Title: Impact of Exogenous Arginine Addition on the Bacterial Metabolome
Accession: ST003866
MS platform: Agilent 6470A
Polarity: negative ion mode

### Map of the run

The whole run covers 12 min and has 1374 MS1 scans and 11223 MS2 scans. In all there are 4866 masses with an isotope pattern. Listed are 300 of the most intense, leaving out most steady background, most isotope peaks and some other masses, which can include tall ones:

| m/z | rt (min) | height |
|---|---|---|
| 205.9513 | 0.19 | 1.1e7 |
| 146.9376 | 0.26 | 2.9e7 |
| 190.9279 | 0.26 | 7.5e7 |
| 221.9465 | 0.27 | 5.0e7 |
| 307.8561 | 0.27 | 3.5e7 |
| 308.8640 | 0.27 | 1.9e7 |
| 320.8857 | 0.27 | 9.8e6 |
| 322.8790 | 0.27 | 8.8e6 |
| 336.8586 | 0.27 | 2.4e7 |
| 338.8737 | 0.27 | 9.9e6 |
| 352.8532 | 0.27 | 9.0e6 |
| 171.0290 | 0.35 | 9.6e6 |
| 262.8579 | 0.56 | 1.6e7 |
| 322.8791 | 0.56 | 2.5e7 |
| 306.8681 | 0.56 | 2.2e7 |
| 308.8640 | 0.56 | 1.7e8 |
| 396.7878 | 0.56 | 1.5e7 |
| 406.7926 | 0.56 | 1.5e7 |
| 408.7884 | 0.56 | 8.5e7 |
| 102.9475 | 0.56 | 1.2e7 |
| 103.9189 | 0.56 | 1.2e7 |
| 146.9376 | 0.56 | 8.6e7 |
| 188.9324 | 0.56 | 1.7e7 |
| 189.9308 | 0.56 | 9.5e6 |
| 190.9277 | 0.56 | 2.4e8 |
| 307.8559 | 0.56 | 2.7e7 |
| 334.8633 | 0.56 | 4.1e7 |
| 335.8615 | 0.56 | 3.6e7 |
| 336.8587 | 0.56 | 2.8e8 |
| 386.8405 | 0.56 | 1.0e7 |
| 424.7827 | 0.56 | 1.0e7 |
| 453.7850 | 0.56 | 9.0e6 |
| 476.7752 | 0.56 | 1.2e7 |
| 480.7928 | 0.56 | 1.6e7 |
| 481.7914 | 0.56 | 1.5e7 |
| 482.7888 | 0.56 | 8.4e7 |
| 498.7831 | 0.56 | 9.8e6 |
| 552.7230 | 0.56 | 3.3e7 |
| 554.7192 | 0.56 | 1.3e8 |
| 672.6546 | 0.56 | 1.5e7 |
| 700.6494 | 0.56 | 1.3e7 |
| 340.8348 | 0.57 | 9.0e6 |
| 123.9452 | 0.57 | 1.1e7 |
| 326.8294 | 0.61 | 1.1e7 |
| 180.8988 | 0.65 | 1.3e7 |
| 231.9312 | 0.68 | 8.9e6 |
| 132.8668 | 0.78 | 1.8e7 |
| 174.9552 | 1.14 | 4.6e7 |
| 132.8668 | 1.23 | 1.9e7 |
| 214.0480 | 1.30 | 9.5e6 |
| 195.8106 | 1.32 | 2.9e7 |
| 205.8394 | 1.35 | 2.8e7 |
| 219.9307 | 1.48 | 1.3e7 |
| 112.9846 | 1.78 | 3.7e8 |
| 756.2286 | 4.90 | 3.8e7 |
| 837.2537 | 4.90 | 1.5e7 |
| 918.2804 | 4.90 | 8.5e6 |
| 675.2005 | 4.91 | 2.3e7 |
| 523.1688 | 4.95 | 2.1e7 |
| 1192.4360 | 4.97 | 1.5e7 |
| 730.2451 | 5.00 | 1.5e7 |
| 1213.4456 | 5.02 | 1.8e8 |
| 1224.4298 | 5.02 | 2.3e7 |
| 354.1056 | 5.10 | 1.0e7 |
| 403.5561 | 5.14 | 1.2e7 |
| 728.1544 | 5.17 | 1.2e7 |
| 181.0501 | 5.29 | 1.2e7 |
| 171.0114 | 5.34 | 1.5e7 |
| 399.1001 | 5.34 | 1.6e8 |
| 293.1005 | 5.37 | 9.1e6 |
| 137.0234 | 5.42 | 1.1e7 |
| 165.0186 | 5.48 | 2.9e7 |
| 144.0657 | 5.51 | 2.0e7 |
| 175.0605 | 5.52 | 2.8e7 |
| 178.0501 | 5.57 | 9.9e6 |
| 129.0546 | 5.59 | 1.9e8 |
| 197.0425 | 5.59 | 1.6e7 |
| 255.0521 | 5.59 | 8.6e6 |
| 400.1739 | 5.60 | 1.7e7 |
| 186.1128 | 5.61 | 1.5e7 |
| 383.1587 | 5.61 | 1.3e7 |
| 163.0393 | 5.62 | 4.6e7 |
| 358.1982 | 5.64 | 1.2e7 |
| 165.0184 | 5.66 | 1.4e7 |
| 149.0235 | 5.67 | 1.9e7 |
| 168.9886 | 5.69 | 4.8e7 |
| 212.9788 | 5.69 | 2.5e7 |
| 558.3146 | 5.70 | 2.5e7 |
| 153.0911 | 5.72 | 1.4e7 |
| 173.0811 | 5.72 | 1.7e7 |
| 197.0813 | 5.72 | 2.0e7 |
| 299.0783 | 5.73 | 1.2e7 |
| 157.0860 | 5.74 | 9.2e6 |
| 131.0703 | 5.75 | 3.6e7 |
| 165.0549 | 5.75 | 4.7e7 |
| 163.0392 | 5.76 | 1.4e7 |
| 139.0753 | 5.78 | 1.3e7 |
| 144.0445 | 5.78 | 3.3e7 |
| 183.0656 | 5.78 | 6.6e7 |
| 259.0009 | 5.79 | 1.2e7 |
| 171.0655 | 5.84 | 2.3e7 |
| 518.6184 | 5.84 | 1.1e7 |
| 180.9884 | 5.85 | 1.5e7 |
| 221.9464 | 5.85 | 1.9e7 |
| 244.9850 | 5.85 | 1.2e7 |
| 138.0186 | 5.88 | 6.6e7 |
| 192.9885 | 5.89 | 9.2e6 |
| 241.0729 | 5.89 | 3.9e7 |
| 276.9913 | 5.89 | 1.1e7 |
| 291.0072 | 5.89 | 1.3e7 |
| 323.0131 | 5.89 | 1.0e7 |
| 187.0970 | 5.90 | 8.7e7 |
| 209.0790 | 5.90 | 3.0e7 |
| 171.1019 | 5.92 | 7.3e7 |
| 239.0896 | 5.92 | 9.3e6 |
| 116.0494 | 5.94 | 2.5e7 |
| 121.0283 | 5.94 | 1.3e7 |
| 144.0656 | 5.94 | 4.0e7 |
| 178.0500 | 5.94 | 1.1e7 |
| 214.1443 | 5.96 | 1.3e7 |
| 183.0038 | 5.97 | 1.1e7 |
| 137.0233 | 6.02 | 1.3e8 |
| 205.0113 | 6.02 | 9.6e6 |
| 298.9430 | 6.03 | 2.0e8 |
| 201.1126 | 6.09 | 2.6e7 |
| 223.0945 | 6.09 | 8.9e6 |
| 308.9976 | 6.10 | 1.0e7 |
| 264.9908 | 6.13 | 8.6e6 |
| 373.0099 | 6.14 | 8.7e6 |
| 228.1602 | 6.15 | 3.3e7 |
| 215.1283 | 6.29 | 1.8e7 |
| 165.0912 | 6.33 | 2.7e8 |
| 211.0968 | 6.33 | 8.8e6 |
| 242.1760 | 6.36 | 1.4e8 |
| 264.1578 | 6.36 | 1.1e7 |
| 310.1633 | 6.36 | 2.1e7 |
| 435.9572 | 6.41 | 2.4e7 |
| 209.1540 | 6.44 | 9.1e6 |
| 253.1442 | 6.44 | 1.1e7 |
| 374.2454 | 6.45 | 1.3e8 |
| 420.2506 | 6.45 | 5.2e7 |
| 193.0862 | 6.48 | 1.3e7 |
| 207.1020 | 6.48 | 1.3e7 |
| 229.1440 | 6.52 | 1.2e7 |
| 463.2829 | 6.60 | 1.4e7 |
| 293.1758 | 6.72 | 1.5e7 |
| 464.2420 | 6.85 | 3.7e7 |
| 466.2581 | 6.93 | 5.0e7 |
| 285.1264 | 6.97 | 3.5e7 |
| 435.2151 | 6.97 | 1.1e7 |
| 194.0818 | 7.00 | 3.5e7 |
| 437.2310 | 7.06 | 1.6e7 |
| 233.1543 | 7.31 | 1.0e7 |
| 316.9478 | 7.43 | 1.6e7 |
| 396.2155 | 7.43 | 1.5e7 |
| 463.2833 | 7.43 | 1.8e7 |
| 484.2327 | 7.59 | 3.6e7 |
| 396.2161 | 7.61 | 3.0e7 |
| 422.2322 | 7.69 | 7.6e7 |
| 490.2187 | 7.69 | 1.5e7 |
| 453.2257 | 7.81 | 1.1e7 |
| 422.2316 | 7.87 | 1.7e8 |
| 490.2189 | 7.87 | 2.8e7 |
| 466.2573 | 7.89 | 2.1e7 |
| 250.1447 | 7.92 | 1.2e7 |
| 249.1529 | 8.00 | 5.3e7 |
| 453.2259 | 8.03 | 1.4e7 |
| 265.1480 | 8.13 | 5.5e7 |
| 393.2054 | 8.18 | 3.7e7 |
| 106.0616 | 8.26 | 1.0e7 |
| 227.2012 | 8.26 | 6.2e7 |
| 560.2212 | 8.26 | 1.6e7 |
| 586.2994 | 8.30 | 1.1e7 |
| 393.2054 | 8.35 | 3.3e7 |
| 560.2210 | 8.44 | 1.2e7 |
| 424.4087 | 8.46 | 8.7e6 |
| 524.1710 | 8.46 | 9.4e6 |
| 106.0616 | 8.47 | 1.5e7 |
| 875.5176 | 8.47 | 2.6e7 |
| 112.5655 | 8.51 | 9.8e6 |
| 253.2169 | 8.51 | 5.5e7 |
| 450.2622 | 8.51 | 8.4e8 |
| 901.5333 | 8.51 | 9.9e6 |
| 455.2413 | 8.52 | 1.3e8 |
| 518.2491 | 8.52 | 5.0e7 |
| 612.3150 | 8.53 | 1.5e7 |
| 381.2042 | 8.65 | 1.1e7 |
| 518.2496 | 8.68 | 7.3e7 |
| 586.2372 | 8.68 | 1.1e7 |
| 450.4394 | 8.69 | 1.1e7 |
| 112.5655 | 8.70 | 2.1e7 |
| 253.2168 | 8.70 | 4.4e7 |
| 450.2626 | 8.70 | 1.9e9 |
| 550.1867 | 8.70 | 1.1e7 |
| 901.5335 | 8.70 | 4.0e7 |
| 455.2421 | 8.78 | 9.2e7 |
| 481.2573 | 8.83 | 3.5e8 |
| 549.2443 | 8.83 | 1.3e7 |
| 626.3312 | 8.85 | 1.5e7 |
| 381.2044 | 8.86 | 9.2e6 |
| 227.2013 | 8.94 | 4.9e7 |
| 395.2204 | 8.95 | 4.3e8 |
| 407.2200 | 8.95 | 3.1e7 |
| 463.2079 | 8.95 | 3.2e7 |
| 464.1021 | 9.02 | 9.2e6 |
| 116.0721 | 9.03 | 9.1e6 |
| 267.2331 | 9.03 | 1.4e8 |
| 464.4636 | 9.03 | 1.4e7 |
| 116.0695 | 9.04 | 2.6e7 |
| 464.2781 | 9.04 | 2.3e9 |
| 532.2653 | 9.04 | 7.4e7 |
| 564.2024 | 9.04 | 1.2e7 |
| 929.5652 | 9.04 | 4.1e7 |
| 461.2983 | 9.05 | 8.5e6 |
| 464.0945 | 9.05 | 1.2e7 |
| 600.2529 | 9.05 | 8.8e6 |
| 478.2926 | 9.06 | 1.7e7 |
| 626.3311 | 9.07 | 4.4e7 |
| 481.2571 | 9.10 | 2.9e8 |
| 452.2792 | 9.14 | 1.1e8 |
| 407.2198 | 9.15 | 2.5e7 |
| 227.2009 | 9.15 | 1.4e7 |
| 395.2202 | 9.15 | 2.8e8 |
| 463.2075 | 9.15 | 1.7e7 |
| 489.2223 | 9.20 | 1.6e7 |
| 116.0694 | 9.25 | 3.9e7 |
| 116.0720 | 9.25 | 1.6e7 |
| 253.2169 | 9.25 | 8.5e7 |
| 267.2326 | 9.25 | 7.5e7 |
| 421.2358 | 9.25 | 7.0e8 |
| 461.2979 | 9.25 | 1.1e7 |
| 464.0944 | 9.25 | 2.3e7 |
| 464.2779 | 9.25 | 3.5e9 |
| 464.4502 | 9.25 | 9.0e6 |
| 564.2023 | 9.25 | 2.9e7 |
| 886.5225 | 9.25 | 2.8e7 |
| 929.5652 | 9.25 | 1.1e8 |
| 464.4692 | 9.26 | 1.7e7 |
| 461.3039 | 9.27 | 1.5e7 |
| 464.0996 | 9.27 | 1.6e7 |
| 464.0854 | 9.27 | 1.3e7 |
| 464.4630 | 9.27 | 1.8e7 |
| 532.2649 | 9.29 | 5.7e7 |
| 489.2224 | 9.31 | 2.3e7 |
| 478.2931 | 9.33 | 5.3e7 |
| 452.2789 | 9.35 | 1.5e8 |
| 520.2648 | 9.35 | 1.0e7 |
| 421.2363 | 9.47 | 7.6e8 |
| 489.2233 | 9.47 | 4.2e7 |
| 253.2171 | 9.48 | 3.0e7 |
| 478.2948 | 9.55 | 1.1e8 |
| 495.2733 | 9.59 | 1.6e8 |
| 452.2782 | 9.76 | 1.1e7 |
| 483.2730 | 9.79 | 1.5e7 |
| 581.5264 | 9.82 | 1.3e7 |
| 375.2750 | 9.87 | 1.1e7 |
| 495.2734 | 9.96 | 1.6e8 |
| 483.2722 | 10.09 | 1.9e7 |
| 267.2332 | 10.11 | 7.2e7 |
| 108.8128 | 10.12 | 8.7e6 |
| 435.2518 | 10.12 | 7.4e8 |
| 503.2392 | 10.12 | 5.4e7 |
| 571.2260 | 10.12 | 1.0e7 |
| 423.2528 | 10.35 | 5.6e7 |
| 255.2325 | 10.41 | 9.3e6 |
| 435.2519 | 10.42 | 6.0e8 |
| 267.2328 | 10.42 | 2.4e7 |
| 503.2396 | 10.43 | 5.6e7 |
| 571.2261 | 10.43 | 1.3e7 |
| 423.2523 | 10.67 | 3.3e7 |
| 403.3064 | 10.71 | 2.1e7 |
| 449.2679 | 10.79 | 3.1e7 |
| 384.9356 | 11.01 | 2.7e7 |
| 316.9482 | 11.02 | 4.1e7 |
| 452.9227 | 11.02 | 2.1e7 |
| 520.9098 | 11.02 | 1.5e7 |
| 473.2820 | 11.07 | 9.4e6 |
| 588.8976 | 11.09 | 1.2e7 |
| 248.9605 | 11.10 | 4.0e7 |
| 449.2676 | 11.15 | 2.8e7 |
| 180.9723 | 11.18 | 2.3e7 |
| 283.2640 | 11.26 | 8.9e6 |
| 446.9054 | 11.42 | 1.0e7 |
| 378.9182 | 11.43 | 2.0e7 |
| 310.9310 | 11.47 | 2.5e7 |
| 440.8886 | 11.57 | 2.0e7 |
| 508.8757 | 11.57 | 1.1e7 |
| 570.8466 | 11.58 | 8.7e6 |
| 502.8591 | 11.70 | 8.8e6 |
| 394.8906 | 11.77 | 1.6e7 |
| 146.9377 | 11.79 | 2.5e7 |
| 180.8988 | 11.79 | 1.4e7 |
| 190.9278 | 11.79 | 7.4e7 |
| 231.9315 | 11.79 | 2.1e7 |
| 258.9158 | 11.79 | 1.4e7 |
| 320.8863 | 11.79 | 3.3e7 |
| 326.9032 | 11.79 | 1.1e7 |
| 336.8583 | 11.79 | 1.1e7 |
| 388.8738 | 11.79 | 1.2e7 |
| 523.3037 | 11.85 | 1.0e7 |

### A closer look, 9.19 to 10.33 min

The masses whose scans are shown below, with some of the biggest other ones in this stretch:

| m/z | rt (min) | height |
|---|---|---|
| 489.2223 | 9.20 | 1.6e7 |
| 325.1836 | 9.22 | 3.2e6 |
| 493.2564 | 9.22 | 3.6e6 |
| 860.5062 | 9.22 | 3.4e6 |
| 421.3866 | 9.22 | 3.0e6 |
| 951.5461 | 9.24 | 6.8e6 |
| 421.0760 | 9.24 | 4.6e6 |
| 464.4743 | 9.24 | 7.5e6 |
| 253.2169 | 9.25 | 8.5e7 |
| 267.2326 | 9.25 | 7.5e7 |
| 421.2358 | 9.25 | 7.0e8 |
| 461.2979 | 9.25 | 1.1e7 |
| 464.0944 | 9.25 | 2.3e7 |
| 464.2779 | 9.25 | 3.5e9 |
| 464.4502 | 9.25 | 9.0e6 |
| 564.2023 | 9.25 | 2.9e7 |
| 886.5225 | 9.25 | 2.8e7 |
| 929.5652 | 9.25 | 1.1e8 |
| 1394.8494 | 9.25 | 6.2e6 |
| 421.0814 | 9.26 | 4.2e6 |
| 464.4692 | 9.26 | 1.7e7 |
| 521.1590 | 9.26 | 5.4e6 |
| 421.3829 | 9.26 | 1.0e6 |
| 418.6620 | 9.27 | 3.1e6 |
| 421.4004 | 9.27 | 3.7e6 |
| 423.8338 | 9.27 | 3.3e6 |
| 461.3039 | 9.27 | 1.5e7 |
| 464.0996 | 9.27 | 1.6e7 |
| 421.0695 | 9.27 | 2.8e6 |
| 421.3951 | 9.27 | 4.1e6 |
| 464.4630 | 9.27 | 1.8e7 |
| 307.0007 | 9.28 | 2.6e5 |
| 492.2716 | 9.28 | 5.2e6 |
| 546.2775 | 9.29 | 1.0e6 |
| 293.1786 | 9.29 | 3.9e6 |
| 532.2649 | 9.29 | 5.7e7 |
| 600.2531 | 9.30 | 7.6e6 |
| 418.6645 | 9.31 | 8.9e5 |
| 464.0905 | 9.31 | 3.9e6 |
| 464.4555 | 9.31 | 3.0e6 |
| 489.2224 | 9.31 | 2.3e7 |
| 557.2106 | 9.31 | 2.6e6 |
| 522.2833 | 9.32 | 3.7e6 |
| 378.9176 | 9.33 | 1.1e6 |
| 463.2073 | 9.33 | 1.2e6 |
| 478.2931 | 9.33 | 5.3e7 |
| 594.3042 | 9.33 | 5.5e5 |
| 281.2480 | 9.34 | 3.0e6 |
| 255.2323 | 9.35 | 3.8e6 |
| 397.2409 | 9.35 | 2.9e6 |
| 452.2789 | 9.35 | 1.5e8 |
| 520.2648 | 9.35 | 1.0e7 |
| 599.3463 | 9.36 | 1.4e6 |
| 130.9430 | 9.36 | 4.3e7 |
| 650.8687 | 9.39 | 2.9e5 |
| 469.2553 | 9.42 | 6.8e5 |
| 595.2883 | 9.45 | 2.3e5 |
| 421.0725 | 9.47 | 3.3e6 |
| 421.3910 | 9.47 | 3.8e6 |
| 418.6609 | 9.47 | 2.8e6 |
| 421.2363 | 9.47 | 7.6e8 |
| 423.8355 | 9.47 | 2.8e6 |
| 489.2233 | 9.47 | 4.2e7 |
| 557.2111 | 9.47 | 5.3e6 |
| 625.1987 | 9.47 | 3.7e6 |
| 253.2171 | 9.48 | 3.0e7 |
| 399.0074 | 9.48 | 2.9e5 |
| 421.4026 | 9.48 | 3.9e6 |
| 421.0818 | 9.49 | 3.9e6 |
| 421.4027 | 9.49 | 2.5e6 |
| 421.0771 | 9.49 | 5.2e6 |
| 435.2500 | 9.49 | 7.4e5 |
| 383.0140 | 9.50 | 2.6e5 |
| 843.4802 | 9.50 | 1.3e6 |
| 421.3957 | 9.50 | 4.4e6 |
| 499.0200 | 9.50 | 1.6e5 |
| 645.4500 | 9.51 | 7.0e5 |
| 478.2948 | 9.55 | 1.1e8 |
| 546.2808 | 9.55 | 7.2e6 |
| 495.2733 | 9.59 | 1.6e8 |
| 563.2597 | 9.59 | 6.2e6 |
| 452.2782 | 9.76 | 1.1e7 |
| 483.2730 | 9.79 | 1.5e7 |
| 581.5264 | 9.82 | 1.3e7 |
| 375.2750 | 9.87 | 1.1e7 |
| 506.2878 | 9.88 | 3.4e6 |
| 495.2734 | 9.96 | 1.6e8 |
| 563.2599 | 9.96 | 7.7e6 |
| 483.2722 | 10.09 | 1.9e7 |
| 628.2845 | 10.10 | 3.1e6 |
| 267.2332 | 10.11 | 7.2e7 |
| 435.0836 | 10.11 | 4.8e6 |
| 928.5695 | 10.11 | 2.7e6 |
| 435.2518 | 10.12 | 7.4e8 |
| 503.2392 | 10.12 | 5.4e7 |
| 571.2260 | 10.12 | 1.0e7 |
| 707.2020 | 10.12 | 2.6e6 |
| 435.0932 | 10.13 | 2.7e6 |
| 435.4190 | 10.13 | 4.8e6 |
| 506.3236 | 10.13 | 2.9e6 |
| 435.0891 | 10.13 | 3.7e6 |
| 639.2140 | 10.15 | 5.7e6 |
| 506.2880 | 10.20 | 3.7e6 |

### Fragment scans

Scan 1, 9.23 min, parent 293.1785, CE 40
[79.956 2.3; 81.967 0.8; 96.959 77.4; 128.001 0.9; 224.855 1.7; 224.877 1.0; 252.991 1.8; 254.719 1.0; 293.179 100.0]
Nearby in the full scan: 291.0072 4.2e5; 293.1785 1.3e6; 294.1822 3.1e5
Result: Tentatively Myristyl sulfate, CCCCCCCCCCCCCCOS(=O)(=O)O or a related isomer (C14H30O4S, [M-H]-). Likely class: Organic sulfuric acids and derivatives.
Assigned peaks:
m/z 96.959 HO4S-
m/z 293.179 C14H29O4S- precursor

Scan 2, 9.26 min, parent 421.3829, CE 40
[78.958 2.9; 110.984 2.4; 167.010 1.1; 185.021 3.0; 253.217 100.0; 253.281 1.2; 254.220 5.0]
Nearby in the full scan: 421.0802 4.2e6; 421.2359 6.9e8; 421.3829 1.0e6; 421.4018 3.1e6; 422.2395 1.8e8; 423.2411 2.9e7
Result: Formula candidates: C26H49N2O2- 0.12. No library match. The spectrum may be mixed.

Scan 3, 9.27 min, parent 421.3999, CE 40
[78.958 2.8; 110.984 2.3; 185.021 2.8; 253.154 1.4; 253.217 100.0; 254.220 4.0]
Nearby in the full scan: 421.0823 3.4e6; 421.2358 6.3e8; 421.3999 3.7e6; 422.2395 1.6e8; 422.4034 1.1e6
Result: Likely formula C28H54O2 ([M-H]-, ion C28H53O2-). Likely class: Fatty Acyls. A better scan would help confirm this. The spectrum may be mixed.
Chance of each structure for C28H54O2 [M-H]-:
dodecyl hexadec-11-enoate, CCCCC=CCCCCCCCCCC(=O)OCCCCCCCCCCCC (26%)
none of these (74%)
Assigned peaks:
m/z 253.217 C16H29O2-

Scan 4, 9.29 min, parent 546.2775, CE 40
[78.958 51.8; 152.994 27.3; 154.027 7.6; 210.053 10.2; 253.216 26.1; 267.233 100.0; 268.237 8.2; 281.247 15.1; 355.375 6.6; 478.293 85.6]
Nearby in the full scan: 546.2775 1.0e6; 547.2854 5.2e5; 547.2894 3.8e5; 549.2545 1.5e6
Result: Formula candidates: C26H45NO9P- 0.16. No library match.

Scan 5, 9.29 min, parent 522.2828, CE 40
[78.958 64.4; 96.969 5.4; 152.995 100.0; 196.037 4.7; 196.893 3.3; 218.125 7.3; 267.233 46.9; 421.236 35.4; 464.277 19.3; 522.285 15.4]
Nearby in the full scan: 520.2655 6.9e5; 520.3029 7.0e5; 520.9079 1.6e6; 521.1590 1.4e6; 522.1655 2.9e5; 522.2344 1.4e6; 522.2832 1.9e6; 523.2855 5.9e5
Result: Composition C24H45NO9P-; not identified further. Likely class: Glycerophospholipids.
Assigned peaks:
m/z 78.958 O3P-
m/z 96.969 H2O4P-
m/z 152.995 C3H6O5P-
m/z 267.233 C17H31O2-
m/z 464.277 C22H43NO7P- (loss of C2H2O2)
m/z 522.285 C24H45NO9P- precursor

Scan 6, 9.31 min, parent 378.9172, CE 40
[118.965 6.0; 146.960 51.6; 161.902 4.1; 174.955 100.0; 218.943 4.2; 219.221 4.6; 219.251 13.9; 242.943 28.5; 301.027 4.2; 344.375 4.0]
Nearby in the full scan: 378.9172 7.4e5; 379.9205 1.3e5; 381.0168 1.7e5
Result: Likely inorganic or metal-containing ion.

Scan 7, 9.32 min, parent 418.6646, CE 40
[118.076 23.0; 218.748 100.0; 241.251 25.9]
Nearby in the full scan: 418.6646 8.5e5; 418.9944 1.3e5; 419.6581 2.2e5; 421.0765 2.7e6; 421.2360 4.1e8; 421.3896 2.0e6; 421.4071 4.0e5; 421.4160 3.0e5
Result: Likely inorganic or metal-containing ion. A better scan would help confirm this.

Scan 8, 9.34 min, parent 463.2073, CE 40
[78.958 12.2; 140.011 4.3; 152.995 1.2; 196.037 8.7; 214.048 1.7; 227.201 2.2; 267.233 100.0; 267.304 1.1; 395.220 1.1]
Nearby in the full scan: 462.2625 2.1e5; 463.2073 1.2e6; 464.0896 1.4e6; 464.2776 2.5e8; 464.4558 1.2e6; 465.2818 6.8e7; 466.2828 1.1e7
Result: Likely formula C18H37O7P ([M-H+HCOONa]-, ion C19H37NaO9P-). Likely class: Glycerophospholipids. This ion alone may not settle the call.
Assigned peaks:
m/z 78.958 O3P-
m/z 267.233 C17H31O2-

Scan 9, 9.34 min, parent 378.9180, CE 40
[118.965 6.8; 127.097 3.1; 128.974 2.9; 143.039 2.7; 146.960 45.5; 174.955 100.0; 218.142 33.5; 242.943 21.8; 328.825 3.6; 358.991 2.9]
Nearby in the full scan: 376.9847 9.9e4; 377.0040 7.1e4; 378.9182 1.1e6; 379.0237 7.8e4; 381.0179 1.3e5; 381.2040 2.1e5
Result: Likely inorganic or metal-containing ion.

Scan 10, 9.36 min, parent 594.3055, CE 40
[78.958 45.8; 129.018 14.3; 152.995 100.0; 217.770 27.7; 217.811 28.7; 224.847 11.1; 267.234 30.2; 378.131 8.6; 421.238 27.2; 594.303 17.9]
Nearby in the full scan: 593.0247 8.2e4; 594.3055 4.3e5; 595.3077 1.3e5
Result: Likely formula C27H50NO11P ([M-H]-, ion C27H49NO11P-). Likely class: Glycerophospholipids.
Assigned peaks:
m/z 78.958 O3P-
m/z 129.018 C5H5O4-
m/z 152.995 C3H6O5P-
m/z 267.234 C17H31O2-
m/z 378.131 C15H25NO8P-
m/z 594.303 C27H49NO11P- precursor

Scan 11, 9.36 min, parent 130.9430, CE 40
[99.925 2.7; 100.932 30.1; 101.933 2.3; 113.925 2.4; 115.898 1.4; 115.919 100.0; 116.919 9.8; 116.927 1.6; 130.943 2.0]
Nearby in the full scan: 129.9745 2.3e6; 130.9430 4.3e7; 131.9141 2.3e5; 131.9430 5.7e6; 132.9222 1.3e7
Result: Likely inorganic or metal-containing ion.

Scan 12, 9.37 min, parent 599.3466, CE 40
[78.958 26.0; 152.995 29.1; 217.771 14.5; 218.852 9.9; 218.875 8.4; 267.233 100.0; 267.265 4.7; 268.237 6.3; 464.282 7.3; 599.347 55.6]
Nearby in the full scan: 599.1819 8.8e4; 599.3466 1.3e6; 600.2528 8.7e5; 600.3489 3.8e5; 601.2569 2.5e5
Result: Formula candidates: C35H52O6P- 0.29. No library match.

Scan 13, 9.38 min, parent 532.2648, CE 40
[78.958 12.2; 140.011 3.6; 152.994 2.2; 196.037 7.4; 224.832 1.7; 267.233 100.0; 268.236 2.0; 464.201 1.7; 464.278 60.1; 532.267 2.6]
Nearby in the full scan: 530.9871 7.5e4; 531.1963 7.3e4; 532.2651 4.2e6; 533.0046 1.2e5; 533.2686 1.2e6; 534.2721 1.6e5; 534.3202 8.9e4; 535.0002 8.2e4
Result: Tentative composition C25H43NO9P-. This ion alone may not settle the call.
Assigned peaks:
m/z 78.958 O3P-
m/z 267.233 C17H31O2-
m/z 532.267 C25H43NO9P- precursor

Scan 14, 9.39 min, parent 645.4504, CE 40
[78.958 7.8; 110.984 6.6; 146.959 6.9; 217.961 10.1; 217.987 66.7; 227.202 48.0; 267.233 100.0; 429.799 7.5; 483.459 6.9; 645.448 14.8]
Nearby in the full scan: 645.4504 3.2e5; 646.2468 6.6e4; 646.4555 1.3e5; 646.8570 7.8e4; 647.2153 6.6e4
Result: Likely formula C35H67O8P ([M-H]-, ion C35H66O8P-). Likely class: Glycerophospholipids.
Chance of each structure for C35H67O8P [M-H]-:
CCCCCCCC=CCCCCCCCC(=O)OC(COC(=O)CCCCCCCCCCCCC)COP(=O)(O)OC (26%)
none of these (74%)
Assigned peaks:
m/z 78.958 O3P-
m/z 110.984 CH4O4P-
m/z 227.202 C14H27O2-
m/z 267.233 C17H31O2-
m/z 483.459 C34H59O-
m/z 645.448 C35H66O8P- precursor

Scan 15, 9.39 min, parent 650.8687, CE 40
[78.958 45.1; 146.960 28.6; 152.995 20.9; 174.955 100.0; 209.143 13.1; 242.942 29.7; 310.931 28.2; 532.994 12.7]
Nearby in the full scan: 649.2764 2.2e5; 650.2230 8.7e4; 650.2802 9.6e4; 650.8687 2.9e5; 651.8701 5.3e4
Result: Likely inorganic or metal-containing ion.

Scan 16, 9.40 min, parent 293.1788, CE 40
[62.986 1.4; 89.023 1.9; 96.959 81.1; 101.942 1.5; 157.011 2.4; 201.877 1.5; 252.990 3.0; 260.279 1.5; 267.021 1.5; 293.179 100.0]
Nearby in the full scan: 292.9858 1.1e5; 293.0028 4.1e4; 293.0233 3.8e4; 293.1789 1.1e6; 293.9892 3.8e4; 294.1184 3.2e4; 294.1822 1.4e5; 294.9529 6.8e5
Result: Likely formula C14H30O4S ([M-H]-, ion C14H29O4S-). Likely class: Organic sulfuric acids and derivatives.
Chance of each structure for C14H30O4S [M-H]-:
sodium-tetradecyl-sulfate, CCCCC(CC)CCC(CC(C)C)OS(=O)(=O)O (46%)
Myristyl sulfate, CCCCCCCCCCCCCCOS(=O)(=O)O (3%)
tetradecan-2-yl hydrogen sulfate, CCCCCCCCCCCCC(C)OS(=O)(=O)O (3%)
none of these (48%)
Assigned peaks:
m/z 96.959 HO4S-
m/z 293.179 C14H29O4S- precursor

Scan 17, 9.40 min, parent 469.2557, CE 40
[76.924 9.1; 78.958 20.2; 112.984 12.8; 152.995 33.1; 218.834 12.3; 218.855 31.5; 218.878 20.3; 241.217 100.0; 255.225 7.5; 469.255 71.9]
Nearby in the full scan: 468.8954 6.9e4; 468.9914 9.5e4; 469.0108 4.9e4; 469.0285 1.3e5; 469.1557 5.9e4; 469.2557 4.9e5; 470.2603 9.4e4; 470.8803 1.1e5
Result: Likely the lipid LPG 15:0 (C21H43O9P, [M-H]-). A better scan would help confirm this.
Assigned peaks:
m/z 78.958 O3P-
m/z 152.995 C3H6O5P-
m/z 241.217 C15H29O2-
m/z 469.255 C21H42O9P- precursor

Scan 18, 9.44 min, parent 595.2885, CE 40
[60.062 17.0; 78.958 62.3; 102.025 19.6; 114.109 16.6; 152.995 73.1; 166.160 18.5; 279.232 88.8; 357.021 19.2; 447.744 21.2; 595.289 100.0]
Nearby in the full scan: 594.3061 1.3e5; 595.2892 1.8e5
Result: Tentatively the lipid LPI 18:2 (C27H49O12P, [M-H]-).
Assigned peaks:
m/z 78.958 O3P-
m/z 152.995 C3H6O5P-
m/z 279.232 C18H31O2-
m/z 357.021 C10H14O12P-
m/z 595.289 C27H48O12P- precursor

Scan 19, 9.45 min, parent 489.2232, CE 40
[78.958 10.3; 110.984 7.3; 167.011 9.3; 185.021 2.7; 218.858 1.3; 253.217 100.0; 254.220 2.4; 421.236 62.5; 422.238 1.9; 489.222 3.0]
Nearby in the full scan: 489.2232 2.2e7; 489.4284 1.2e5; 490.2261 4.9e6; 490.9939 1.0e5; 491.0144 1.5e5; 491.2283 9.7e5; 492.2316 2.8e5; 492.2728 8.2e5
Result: Likely formula C20H39O7P ([M-H+HCOONa]-, ion C21H39NaO9P-). Likely class: Glycerophospholipids. This ion alone may not settle the call.
Assigned peaks:
m/z 78.958 O3P-
m/z 253.217 C16H29O2-
m/z 489.222 C21H39NaO9P- precursor

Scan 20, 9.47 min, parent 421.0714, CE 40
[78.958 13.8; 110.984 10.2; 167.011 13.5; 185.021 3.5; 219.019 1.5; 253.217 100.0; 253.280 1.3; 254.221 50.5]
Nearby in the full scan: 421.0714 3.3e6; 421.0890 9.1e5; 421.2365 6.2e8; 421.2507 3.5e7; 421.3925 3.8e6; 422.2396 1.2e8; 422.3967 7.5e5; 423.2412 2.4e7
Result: Likely multiply charged ion. This ion alone may not settle the call. The spectrum may be mixed.

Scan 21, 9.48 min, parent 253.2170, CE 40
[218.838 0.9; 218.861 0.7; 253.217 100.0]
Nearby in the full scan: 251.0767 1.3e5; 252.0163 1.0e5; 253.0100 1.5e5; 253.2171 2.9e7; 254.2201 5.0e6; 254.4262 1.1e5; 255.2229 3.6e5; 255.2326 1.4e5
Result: Comes out with scan 19, whose fragments include this mass, so it may be a piece formed before the scan. Going by this scan only: Tentative composition C16H29O2-. A better scan would help confirm this.

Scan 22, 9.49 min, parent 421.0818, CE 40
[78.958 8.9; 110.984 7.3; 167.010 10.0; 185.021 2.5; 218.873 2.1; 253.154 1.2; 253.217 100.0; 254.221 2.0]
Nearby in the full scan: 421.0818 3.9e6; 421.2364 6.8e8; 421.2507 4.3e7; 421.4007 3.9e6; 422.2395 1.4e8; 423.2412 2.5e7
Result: Likely multiply charged ion. This ion alone may not settle the call. The spectrum may be mixed.

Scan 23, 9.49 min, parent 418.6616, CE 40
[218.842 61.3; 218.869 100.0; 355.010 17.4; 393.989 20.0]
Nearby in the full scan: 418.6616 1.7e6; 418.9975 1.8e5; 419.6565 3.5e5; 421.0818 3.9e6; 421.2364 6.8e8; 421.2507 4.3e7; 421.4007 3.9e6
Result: Likely inorganic or metal-containing ion.

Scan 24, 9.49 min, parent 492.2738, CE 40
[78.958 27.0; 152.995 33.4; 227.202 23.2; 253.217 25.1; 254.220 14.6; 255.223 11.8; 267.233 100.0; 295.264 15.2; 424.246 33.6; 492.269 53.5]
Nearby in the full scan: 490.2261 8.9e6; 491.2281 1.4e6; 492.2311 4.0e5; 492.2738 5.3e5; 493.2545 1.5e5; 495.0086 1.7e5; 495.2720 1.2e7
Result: Tentatively CCCCCCC=CCCCCCCCC(=O)OCC(O)COP(=O)(O)OCCNC(C)=O or a related isomer (C23H44NO8P, [M-H]-). Likely class: Glycerophospholipids.
Assigned peaks:
m/z 78.958 O3P-
m/z 152.995 C3H6O5P-
m/z 227.202 C14H27O2-
m/z 253.217 C16H29O2-
m/z 267.233 C17H31O2-
m/z 295.264 C19H35O2-
m/z 424.246 C19H39NO7P- (loss of C4H4O)
m/z 492.269 C23H43NO8P- precursor

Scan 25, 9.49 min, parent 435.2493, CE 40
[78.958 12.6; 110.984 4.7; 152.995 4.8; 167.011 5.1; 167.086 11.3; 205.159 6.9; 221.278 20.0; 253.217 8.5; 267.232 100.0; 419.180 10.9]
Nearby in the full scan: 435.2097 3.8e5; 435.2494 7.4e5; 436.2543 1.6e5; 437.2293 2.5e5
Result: Likely formula C21H41O7P ([M-H]-, ion C21H40O7P-). Likely class: Glycerophospholipids.
Chance of each structure for C21H41O7P [M-H]-:
CCCCCCCC=CCCCCCCCC(=O)OCC(O)COP(=O)(O)OC (in silico) (14%)
none of these (86%)
Assigned peaks:
m/z 78.958 O3P-
m/z 110.984 CH4O4P-
m/z 152.995 C3H6O5P-
m/z 167.011 C4H8O5P-
m/z 167.086 C13H11-
m/z 205.159 C14H21O-
m/z 253.217 C16H29O2-
m/z 267.232 C17H31O2-

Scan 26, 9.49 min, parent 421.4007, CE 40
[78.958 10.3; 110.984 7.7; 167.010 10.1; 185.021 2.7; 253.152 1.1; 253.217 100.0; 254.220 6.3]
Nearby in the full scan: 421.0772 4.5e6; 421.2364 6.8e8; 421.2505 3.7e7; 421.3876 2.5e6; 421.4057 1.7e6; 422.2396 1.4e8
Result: Likely formula C28H54O2 ([M-H]-, ion C28H53O2-). Likely class: Fatty Acyls. A better scan would help confirm this.
Chance of each structure for C28H54O2 [M-H]-:
dodecyl hexadec-11-enoate, CCCCC=CCCCCCCCCCC(=O)OCCCCCCCCCCCC (26%)
none of these (74%)
Assigned peaks:
m/z 253.217 C16H29O2-

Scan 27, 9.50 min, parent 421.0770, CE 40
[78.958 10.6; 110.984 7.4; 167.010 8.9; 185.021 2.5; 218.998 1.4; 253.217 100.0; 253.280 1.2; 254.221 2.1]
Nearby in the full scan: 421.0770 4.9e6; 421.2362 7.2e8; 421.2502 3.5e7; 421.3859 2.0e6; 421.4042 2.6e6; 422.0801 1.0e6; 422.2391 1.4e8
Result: Likely multiply charged ion. This ion alone may not settle the call. The spectrum may be mixed.

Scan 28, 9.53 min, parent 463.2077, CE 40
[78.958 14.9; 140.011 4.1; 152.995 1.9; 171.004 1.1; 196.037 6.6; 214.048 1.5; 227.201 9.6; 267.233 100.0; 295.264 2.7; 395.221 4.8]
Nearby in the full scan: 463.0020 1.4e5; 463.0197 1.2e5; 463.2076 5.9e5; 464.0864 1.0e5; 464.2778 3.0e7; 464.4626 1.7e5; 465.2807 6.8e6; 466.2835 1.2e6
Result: Likely formula C18H37O7P ([M-H+HCOONa]-, ion C19H37NaO9P-). This ion alone may not settle the call.
Assigned peaks:
m/z 78.958 O3P-
m/z 227.201 C14H27O2-
m/z 267.233 C17H31O2-
m/z 395.221 C18H36O7P- (loss of CHNaO2)

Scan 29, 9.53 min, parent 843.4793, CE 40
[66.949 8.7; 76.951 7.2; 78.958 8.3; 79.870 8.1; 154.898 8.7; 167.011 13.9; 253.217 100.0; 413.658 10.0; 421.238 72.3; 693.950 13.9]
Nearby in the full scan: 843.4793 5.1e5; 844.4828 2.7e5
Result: Elutes with scan 19, and together they fit one molecule, C20H39O7P, as [M-H+HCOONa]- there and [2M-H]- here. So this ion is probably C40H77O14P2-.
Assigned peaks:
m/z 78.958 O3P-
m/z 253.217 C16H29O2-

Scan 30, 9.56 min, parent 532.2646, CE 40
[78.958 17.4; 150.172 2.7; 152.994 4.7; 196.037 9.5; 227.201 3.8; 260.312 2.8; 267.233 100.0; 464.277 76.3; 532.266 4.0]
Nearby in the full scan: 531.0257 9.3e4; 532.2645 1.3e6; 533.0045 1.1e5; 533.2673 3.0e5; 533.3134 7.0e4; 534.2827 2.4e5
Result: Tentative composition C25H43NO9P-. This ion alone may not settle the call.
Assigned peaks:
m/z 78.958 O3P-
m/z 152.994 C3H6O5P-
m/z 267.233 C17H31O2-
m/z 532.266 C25H43NO9P- precursor

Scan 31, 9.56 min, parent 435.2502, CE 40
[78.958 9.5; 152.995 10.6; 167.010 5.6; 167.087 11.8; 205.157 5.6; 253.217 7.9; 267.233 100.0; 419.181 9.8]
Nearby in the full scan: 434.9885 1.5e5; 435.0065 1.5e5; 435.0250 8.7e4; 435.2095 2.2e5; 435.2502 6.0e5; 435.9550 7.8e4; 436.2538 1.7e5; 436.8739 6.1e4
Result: Likely formula C21H41O7P ([M-H]-, ion C21H40O7P-). Likely class: Glycerophospholipids. The spectrum may be mixed.
Chance of each structure for C21H41O7P [M-H]-:
CCCCCCCC=CCCCCCCCC(=O)OCC(O)COP(=O)(O)OC (in silico) (14%)
none of these (86%)
Assigned peaks:
m/z 78.958 O3P-
m/z 152.995 C3H6O5P-
m/z 167.010 C4H8O5P-
m/z 167.087 C13H11-
m/z 205.157 C14H21O-
m/z 253.217 C16H29O2-
m/z 267.233 C17H31O2-

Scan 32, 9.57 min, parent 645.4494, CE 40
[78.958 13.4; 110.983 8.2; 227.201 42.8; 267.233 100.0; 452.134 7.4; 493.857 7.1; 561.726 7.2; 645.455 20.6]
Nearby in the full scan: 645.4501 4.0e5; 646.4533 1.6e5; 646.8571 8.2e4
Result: Likely formula C35H67O8P ([M-H]-, ion C35H66O8P-). Likely class: Glycerophospholipids.
Chance of each structure for C35H67O8P [M-H]-:
CCCCCCCC=CCCCCCCCC(=O)OC(COC(=O)CCCCCCCCCCCCC)COP(=O)(O)OC (26%)
none of these (74%)
Assigned peaks:
m/z 78.958 O3P-
m/z 110.983 CH4O4P-
m/z 227.201 C14H27O2-
m/z 267.233 C17H31O2-

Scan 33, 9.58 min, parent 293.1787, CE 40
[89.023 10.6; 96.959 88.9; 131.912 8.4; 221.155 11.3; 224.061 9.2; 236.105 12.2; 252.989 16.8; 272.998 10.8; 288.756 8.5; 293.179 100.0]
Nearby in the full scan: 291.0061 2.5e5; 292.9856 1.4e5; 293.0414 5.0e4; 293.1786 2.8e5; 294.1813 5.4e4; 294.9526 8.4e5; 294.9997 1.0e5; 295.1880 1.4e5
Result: Tentatively Myristyl sulfate, CCCCCCCCCCCCCCOS(=O)(=O)O or a related isomer (C14H30O4S, [M-H]-). Likely class: Organic sulfuric acids and derivatives. A better scan would help confirm this.
Assigned peaks:
m/z 89.023 C3H5O3-
m/z 96.959 HO4S-
m/z 293.179 C14H29O4S- precursor

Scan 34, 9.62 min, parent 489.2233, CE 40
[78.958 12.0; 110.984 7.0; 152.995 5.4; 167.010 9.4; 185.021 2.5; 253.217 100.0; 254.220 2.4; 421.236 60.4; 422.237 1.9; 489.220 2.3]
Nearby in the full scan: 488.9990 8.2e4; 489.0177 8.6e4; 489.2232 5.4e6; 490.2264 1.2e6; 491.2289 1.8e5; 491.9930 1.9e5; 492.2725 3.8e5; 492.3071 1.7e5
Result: Likely formula C20H39O7P ([M-H+HCOONa]-, ion C21H39NaO9P-). Likely class: Glycerophospholipids. This ion alone may not settle the call.
Assigned peaks:
m/z 78.958 O3P-
m/z 253.217 C16H29O2-
m/z 489.220 C21H39NaO9P- precursor

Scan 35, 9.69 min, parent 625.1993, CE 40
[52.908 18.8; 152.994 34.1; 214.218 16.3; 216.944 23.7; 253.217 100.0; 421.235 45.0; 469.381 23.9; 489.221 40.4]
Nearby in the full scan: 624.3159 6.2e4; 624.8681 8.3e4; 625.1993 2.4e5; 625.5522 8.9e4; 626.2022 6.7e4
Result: Formula candidates: C24H38N2O15P- 0.10. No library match.

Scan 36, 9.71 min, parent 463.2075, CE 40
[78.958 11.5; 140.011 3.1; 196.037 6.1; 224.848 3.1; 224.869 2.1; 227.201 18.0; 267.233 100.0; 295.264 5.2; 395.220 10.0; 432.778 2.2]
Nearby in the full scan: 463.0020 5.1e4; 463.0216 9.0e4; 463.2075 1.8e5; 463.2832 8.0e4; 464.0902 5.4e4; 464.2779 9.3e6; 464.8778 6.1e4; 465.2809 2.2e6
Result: Likely formula C18H37O7P ([M-H+HCOONa]-, ion C19H37NaO9P-). This ion alone may not settle the call. The spectrum may be mixed.
Assigned peaks:
m/z 78.958 O3P-
m/z 227.201 C14H27O2-
m/z 267.233 C17H31O2-
m/z 395.220 C18H36O7P- (loss of CHNaO2)

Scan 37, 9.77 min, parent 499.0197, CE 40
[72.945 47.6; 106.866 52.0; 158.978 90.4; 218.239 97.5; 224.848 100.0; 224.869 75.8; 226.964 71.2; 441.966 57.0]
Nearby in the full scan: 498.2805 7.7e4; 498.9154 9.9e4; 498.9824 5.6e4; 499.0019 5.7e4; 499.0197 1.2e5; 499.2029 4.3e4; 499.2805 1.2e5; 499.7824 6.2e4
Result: Likely inorganic or metal-containing ion. The spectrum may be mixed.

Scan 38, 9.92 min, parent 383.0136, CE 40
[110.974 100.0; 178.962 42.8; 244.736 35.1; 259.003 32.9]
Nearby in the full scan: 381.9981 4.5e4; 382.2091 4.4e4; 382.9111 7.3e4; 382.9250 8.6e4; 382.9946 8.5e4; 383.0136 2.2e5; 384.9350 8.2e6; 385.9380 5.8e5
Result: Likely inorganic or metal-containing ion. The spectrum may be mixed.

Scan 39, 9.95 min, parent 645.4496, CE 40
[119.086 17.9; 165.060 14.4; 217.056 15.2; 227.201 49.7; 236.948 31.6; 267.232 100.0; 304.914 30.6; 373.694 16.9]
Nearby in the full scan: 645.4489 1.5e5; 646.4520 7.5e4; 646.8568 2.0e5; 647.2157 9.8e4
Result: Tentative composition C35H66O8P-.
Chance of each structure for C35H67O8P [M-H]-:
CCCCCCCC=CCCCCCCCC(=O)OC(COC(=O)CCCCCCCCCCCCC)COP(=O)(O)OC (30%)
CCCCCCCC=CCCCCCCCC(=O)OC(COC(=O)CCCCCCCCCCCC)COP(=O)(O)OCC (11%)
none of these (59%)
Assigned peaks:
m/z 119.086 C9H11-
m/z 227.201 C14H27O2-
m/z 267.232 C17H31O2-

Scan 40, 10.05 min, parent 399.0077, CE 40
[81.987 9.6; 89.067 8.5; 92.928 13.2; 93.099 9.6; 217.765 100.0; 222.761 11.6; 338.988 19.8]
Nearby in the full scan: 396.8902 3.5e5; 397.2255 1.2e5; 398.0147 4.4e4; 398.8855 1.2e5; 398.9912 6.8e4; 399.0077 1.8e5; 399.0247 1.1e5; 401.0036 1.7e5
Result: Likely inorganic or metal-containing ion. The spectrum may be mixed.

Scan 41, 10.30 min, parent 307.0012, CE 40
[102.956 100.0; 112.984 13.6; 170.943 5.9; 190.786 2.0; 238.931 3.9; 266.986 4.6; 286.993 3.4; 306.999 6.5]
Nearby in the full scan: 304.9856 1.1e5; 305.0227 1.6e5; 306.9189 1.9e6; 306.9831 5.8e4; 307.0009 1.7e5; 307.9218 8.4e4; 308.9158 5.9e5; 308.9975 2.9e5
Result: Likely inorganic or metal-containing ion. The spectrum may be mixed.

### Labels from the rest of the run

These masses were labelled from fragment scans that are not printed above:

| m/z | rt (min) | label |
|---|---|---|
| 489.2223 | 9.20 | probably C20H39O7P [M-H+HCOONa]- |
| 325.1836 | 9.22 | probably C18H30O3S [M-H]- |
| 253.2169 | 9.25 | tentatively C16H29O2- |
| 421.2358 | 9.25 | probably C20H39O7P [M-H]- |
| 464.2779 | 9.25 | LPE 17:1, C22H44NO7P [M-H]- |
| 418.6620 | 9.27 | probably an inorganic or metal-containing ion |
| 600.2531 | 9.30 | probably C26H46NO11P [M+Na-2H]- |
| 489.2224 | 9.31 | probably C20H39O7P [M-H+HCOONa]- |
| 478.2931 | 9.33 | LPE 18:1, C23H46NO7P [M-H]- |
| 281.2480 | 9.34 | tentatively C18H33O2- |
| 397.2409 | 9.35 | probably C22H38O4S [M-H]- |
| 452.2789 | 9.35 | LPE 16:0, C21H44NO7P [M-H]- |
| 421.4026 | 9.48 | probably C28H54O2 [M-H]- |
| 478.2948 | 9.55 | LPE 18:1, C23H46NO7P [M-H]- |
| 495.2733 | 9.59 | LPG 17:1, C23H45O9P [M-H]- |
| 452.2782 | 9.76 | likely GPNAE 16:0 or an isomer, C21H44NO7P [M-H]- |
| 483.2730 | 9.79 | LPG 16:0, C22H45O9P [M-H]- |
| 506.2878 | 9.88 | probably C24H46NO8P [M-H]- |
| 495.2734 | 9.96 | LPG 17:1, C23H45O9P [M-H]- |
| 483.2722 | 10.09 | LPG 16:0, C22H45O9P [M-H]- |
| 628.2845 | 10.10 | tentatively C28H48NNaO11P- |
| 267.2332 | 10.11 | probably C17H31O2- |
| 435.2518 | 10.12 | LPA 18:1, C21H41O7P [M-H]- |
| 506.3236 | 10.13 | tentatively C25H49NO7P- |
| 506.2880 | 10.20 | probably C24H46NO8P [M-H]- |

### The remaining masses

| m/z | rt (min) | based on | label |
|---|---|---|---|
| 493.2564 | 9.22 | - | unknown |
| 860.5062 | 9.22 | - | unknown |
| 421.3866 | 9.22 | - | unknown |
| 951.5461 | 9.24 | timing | probably [2M+Na-2H]- of the molecule that gives 464.2779 (LPE 17:1) |
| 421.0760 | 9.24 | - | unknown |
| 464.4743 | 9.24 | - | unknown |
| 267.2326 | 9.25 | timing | probably an in-source fragment of the molecule that gives 532.2649 (tentatively C25H43NO9P-) |
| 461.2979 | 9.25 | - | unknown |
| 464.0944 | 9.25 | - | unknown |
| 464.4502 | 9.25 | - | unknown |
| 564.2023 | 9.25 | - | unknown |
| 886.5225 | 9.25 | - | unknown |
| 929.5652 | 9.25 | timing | probably [2M-H]- of the molecule that gives 464.2779 (LPE 17:1) |
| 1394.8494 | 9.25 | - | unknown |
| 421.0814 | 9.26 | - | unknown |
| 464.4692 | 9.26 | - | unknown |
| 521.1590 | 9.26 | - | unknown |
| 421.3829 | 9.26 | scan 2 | unknown |
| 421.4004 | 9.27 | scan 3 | probably C28H54O2 [M-H]- (the spectrum may be mixed) |
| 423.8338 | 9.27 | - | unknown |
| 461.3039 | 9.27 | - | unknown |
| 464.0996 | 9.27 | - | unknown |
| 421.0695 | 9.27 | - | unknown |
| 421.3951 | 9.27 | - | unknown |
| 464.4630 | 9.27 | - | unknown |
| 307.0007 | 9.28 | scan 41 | probably an inorganic or metal-containing ion |
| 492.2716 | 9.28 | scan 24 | tentatively CCCCCCC=CCCCCCCCC(=O)OCC(O)COP(=O)(O)OCCNC(C)=O or an isomer, C23H44NO8P [M-H]- |
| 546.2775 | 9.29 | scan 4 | unknown |
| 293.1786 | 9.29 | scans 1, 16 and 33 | tentatively Myristyl sulfate or an isomer, C14H30O4S [M-H]-, usually a lab contaminant |
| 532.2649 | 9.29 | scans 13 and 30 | tentatively C25H43NO9P- |
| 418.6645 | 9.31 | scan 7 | probably an inorganic or metal-containing ion |
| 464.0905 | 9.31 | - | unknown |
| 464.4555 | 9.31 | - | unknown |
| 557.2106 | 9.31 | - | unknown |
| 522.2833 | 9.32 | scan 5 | C24H45NO9P- |
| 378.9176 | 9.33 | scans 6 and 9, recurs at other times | probably an inorganic or metal-containing ion (perhaps background, or a peak's tail) |
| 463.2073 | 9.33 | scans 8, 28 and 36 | probably C18H37O7P [M-H+HCOONa]- |
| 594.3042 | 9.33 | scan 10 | probably C27H50NO11P [M-H]- |
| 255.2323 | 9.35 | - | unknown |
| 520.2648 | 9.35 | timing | probably [M-H+HCOONa]- of the molecule that gives 452.2789 (LPE 16:0) |
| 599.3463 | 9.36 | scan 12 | unknown |
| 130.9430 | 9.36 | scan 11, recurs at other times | probably an inorganic or metal-containing ion (perhaps background, or a peak's tail) |
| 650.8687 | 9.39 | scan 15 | probably an inorganic or metal-containing ion |
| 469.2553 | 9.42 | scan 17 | likely LPG 15:0, C21H43O9P [M-H]- |
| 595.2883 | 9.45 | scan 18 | tentatively LPI 18:2, C27H49O12P [M-H]- |
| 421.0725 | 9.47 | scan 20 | probably a multiply charged ion |
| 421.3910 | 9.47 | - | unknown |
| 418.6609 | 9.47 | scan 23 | probably an inorganic or metal-containing ion |
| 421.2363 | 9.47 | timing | probably [M-H]- of the molecule that gives 489.2233 (C20H39O7P) |
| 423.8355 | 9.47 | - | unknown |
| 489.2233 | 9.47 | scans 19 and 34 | probably C20H39O7P [M-H+HCOONa]- |
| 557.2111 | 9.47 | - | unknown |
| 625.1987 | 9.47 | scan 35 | unknown |
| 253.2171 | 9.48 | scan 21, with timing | C16H29O2-, probably an in-source fragment of the molecule that gives 489.2233 (C20H39O7P) |
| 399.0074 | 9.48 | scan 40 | probably an inorganic or metal-containing ion |
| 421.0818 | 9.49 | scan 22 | probably a multiply charged ion |
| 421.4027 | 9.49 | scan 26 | probably C28H54O2 [M-H]- |
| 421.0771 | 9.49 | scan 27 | probably a multiply charged ion |
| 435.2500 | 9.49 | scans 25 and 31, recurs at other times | probably C21H41O7P [M-H]- (perhaps background, or a peak's tail) |
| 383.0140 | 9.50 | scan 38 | probably an inorganic or metal-containing ion |
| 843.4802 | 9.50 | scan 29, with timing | probably [2M-H]- of the molecule that gives 489.2233 (C20H39O7P) |
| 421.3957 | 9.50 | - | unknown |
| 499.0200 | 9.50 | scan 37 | probably an inorganic or metal-containing ion |
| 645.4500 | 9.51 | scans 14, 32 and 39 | probably C35H67O8P [M-H]- |
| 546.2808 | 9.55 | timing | probably [M-H+HCOONa]- of the molecule that gives 478.2948 (LPE 18:1) |
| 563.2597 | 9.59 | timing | probably [M-H+HCOONa]- of the molecule that gives 495.2733 (LPG 17:1) |
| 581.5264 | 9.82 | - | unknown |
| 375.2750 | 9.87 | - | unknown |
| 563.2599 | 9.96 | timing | probably [M-H+HCOONa]- of the molecule that gives 495.2734 (LPG 17:1) |
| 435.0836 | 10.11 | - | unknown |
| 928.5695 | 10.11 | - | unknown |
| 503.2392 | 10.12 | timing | probably [M-H+HCOONa]- of the molecule that gives 435.2518 (LPA 18:1) |
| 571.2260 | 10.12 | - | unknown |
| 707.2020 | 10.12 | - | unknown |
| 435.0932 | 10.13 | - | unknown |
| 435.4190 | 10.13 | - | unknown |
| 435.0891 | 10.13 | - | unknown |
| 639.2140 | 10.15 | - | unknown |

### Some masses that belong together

- At 9.25 min, 3 masses probably come from one molecule, LPE 17:1 (C22H44NO7P): 464.2779 [M-H]-, 929.5652 [2M-H]- and 951.5461 [2M+Na-2H]-.
- At 9.35 min, 2 masses probably come from one molecule, LPE 16:0 (C21H44NO7P): 452.2789 [M-H]- and 520.2648 [M-H+HCOONa]-.
- At 9.47 min, 4 masses probably come from one molecule, C20H39O7P: 489.2233 [M-H+HCOONa]-, 421.2363 [M-H]-, 843.4802 [2M-H]- and 253.2171 fragment.
- At 9.55 min, 2 masses probably come from one molecule, LPE 18:1 (C23H46NO7P): 478.2948 [M-H]- and 546.2808 [M-H+HCOONa]-.
- At 9.59 min, 2 masses probably come from one molecule, LPG 17:1 (C23H45O9P): 495.2733 [M-H]- and 563.2597 [M-H+HCOONa]-.
- At 9.96 min, 2 masses probably come from one molecule, LPG 17:1 (C23H45O9P): 495.2734 [M-H]- and 563.2599 [M-H+HCOONa]-.
- At 10.12 min, 2 masses probably come from one molecule, LPA 18:1 (C21H41O7P): 435.2518 [M-H]- and 503.2392 [M-H+HCOONa]-.